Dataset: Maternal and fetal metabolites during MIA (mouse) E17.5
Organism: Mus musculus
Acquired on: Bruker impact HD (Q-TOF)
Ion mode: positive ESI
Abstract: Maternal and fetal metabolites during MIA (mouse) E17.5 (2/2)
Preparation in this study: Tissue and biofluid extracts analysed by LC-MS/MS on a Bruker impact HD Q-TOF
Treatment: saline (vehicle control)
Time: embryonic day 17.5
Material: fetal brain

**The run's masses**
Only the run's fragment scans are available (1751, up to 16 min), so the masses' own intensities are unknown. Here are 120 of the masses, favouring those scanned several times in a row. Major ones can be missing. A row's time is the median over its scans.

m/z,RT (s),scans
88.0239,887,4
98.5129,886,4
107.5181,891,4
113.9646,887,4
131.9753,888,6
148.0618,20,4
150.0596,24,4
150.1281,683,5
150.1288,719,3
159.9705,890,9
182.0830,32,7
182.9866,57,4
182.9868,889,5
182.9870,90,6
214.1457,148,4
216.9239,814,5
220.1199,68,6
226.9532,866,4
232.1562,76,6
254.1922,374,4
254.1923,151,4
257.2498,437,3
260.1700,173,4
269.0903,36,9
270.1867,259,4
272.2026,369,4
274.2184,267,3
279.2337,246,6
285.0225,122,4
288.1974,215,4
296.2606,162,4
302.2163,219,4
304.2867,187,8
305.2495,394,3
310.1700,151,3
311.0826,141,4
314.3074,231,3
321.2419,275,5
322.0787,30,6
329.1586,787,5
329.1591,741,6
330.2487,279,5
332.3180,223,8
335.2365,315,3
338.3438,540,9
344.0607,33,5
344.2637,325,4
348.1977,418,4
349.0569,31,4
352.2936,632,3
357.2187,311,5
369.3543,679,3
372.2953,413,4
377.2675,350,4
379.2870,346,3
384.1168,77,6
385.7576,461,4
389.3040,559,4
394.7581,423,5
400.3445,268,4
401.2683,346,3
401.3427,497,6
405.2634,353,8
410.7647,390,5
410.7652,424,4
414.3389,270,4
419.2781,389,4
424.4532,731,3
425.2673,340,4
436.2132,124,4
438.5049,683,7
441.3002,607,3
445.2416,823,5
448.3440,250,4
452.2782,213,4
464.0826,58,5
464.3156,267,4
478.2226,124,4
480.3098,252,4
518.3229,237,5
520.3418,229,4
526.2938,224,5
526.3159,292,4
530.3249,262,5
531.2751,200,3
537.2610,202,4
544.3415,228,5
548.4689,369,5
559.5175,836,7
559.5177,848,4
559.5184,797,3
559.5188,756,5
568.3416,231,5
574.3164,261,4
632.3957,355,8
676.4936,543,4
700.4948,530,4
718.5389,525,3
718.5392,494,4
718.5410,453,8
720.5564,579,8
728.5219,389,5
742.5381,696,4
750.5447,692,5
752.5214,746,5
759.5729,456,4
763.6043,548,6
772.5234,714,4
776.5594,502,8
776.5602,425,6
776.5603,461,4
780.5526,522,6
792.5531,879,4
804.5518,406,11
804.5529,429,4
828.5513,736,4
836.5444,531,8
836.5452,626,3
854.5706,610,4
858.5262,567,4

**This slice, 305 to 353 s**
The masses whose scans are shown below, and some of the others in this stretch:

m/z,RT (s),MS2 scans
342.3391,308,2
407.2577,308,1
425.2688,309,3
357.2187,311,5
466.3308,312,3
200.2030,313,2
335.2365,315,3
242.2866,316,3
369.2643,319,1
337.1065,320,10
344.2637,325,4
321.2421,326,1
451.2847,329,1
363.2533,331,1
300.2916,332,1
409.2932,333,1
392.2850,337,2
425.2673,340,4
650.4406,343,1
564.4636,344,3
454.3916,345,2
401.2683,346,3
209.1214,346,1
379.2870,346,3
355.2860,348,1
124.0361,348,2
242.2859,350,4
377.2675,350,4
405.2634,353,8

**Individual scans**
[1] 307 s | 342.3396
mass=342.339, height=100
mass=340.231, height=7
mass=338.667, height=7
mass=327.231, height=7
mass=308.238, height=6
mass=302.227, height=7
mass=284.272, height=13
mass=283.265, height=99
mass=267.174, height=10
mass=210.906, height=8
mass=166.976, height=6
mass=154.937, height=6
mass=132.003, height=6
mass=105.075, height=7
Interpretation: Best ion formula, uncertain: C21H44NO2+. This scan alone may not settle the call. (p = 0.84)

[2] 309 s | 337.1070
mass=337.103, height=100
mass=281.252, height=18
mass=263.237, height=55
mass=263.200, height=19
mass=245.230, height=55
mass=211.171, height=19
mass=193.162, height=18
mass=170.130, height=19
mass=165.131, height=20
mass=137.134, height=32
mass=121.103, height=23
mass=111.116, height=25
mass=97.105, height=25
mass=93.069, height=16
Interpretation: Small ions: 137.134 C10H17+.

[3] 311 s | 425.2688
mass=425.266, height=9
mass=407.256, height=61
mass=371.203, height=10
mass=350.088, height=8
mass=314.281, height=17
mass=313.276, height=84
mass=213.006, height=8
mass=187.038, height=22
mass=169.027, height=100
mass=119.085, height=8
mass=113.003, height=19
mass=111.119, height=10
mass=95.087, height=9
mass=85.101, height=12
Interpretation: [M+H]+ of C20H41O7P; a weak lead is CCCCCCCCCCCCCCCC(=O)OCC(O)COP(=O)(O)OC or something close to it. This scan alone may not settle the call. (p = 0.65)

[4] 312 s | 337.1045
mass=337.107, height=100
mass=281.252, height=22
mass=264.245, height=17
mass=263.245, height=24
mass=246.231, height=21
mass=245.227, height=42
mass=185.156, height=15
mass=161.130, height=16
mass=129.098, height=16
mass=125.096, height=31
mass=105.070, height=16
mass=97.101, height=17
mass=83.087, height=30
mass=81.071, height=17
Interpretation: Best ion formula, uncertain: C18H18NaO5+. This scan alone may not settle the call.

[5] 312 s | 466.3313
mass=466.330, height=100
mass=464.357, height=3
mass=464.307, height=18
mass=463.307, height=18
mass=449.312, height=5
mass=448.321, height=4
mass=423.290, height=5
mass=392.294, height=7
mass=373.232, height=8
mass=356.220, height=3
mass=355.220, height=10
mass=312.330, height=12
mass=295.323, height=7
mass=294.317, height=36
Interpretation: Precursor loses H2O to 448.321. Assigned product ions: 392.294 C20H43NO4P+, 312.330 C20H42NO+, 294.317 C20H40N+. Ion formula C23H49NO6P+; adduct and structure open.

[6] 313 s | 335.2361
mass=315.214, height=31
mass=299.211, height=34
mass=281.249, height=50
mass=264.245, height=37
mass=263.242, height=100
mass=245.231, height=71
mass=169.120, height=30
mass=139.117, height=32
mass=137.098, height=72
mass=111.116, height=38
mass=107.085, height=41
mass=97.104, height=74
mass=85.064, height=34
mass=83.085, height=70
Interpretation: Small ions: 137.098 C9H13O+, 83.085 C6H11+.

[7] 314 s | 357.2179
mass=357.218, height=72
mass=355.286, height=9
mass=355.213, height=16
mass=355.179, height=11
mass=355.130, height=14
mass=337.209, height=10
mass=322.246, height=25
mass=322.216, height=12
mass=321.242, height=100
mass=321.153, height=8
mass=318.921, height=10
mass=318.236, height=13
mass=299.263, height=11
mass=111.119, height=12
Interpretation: Precursor loses HCl to 321.242.

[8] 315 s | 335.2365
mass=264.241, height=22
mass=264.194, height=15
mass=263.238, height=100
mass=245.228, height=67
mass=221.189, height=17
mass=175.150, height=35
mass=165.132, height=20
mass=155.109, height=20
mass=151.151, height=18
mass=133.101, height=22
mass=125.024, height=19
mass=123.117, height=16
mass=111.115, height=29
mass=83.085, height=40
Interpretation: Small ions: 155.109 C9H15O2+, 123.117 C9H15+.

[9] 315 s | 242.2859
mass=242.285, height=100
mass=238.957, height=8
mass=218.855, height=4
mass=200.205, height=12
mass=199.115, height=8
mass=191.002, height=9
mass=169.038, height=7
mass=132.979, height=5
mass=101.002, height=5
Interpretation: Best ion formula, uncertain: C16H36N+.

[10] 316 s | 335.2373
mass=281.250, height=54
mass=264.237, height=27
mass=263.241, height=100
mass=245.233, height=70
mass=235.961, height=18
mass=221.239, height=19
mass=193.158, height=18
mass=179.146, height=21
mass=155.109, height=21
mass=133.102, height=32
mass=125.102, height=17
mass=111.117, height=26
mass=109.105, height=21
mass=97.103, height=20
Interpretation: Small ions: 133.102 C10H13+.

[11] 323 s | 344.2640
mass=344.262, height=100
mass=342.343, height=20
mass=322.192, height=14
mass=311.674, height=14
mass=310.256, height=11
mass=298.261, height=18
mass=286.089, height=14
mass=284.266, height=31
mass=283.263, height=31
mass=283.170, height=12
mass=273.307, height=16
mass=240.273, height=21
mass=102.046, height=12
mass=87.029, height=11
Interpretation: Precursor loses CH2O2 to 298.261.

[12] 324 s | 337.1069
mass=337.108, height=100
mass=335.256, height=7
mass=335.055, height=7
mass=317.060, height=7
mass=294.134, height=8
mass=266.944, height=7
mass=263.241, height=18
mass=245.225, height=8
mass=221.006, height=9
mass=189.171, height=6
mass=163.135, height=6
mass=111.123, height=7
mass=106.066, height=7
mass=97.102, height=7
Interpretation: Best ion formula, uncertain: C18H18NaO5+. This scan alone may not settle the call.

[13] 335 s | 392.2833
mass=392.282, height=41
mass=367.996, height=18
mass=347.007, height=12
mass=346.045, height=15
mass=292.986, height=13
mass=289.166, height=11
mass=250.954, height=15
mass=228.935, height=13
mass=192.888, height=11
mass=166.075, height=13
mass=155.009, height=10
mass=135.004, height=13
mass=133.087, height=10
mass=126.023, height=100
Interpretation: Ion formula C20H42NO4S+; adduct and structure open. This scan alone may not settle the call.

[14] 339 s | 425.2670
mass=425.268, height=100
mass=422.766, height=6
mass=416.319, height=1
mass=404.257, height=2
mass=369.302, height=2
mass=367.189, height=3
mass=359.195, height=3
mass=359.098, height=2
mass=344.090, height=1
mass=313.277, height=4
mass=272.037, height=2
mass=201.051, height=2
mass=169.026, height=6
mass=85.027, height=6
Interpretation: No confident match or formula.

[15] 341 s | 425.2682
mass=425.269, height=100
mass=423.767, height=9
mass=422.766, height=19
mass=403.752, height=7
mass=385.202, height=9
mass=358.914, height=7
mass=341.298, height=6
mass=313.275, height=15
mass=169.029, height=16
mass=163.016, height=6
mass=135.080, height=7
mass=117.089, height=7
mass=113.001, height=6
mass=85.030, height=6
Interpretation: Peaks explained: 313.275 C19H37O3+, 85.030 C4H5O2+. Best ion formula, uncertain: C20H42O7P+.

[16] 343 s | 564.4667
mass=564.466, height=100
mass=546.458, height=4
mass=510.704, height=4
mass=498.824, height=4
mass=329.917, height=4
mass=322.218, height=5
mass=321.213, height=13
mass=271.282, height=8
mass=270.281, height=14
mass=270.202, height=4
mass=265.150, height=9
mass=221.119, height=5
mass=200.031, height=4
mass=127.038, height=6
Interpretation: Precursor loses H2O to 546.458.

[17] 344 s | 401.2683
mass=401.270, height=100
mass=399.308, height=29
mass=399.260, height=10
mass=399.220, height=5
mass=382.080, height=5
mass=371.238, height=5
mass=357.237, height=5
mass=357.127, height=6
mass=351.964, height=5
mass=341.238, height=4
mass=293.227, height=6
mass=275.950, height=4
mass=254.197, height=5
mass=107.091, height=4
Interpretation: Best ion formula, uncertain: C23H38NaO4+. This ion alone may not settle the call.

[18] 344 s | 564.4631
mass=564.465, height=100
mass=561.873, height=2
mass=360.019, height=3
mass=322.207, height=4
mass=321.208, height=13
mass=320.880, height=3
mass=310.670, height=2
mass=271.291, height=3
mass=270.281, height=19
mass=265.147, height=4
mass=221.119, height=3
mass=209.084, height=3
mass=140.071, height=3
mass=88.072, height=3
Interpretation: Ranked ion formulas (unconfirmed): C34H62NO5+, score 0.49.

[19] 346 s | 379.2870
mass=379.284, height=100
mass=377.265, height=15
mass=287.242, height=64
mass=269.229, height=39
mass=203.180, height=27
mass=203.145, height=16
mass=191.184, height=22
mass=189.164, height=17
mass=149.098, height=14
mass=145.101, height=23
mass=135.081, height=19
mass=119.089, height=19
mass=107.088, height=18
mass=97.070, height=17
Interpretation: Small ions: 149.098 C10H13O+, 145.101 C11H13+.

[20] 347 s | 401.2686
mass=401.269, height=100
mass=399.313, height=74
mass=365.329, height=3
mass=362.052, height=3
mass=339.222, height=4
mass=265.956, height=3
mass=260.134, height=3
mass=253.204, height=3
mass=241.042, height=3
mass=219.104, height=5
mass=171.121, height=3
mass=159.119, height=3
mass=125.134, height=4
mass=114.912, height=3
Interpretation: Best ion formula, uncertain: C23H38NaO4+. This ion alone may not settle the call.

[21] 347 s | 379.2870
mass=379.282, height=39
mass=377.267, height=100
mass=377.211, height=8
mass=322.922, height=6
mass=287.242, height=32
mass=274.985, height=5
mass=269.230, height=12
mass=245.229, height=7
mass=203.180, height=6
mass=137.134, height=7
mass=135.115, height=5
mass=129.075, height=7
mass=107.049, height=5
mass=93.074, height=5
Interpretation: Best ion formula, uncertain: C23H39O4+. This scan alone may not settle the call.

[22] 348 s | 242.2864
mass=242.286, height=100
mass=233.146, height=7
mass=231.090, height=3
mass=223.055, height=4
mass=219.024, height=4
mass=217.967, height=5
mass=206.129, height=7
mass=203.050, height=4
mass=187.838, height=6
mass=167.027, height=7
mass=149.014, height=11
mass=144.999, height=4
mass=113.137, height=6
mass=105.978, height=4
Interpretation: Best ion formula, uncertain: C16H36N+. This scan alone may not settle the call.

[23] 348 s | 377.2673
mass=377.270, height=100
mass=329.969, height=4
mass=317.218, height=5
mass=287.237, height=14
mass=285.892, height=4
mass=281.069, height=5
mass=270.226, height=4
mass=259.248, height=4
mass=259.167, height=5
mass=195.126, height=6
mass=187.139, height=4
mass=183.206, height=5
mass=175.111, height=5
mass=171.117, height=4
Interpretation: Fragment formulas: 287.237 C18H32NaO+, 175.111 C10H16NaO+. Best ion formula, uncertain: C21H38NaO4+.

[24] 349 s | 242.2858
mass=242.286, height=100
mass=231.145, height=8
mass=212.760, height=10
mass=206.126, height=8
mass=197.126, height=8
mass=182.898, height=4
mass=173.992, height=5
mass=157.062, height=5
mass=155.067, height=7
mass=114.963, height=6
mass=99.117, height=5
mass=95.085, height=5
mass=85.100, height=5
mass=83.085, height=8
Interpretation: Best ion formula, uncertain: C16H36N+. This scan alone may not settle the call.

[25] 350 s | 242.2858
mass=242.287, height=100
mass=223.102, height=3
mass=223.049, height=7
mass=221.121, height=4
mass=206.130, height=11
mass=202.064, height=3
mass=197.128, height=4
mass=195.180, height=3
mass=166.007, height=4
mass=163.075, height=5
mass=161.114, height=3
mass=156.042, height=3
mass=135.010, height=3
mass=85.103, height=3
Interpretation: Best ion formula, uncertain: C16H36N+. This scan alone may not settle the call.

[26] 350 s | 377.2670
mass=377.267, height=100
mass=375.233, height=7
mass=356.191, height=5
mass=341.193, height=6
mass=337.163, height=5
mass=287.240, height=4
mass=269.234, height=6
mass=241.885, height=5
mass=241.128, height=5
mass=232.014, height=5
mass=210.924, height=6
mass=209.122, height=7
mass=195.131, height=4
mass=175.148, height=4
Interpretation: Best ion formula, uncertain: C21H38NaO4+. This ion alone may not settle the call.

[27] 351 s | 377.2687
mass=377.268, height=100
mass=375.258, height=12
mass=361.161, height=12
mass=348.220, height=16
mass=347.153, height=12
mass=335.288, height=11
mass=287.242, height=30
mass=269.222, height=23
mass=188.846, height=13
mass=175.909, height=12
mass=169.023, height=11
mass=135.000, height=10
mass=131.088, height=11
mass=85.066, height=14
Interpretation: Best ion formula, uncertain: C21H38NaO4+. This ion alone may not settle the call. Some main peaks are unassigned, so the spectrum may be mixed.

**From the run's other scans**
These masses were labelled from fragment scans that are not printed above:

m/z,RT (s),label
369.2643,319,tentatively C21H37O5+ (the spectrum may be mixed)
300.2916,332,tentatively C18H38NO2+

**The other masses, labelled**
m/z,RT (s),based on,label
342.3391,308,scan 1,tentatively C21H44NO2+
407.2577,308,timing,probably [M+H-H2O]+ of the molecule that gives 425.2688 (tentatively CCCCCCCCCCCCCCCC(=O)OCC(O)COP(=O)(O)OC or an isomer)
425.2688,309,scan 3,"tentatively CCCCCCCCCCCCCCCC(=O)OCC(O)COP(=O)(O)OC or an isomer, C20H41O7P [M+H]+"
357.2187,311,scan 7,unlabelled
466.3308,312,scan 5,probably C23H49NO6P+
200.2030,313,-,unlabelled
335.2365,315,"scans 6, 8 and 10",unlabelled
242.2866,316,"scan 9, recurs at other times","tentatively C16H36N+ (perhaps background, or a peak's tail)"
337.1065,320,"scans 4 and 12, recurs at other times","tentatively C18H18NaO5+ (perhaps background, or a peak's tail)"
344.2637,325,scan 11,unlabelled
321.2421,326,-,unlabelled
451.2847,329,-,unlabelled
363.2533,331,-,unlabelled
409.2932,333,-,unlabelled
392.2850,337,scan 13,probably C20H42NO4S+
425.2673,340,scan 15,tentatively C20H42O7P+
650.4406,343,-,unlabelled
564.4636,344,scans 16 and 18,unlabelled
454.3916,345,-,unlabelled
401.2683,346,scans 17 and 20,tentatively C23H38NaO4+
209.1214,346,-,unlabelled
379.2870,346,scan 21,tentatively C23H39O4+
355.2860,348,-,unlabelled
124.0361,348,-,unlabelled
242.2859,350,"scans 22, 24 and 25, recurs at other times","tentatively C16H36N+ (perhaps background, or a peak's tail)"
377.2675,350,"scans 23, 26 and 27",tentatively C21H38NaO4+
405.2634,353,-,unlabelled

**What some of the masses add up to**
- At 309 s, 2 masses probably come from one molecule, tentatively CCCCCCCCCCCCCCCC(=O)OCC(O)COP(=O)(O)OC or an isomer (C20H41O7P): 425.2688 [M+H]+ and 407.2577 [M+H-H2O]+.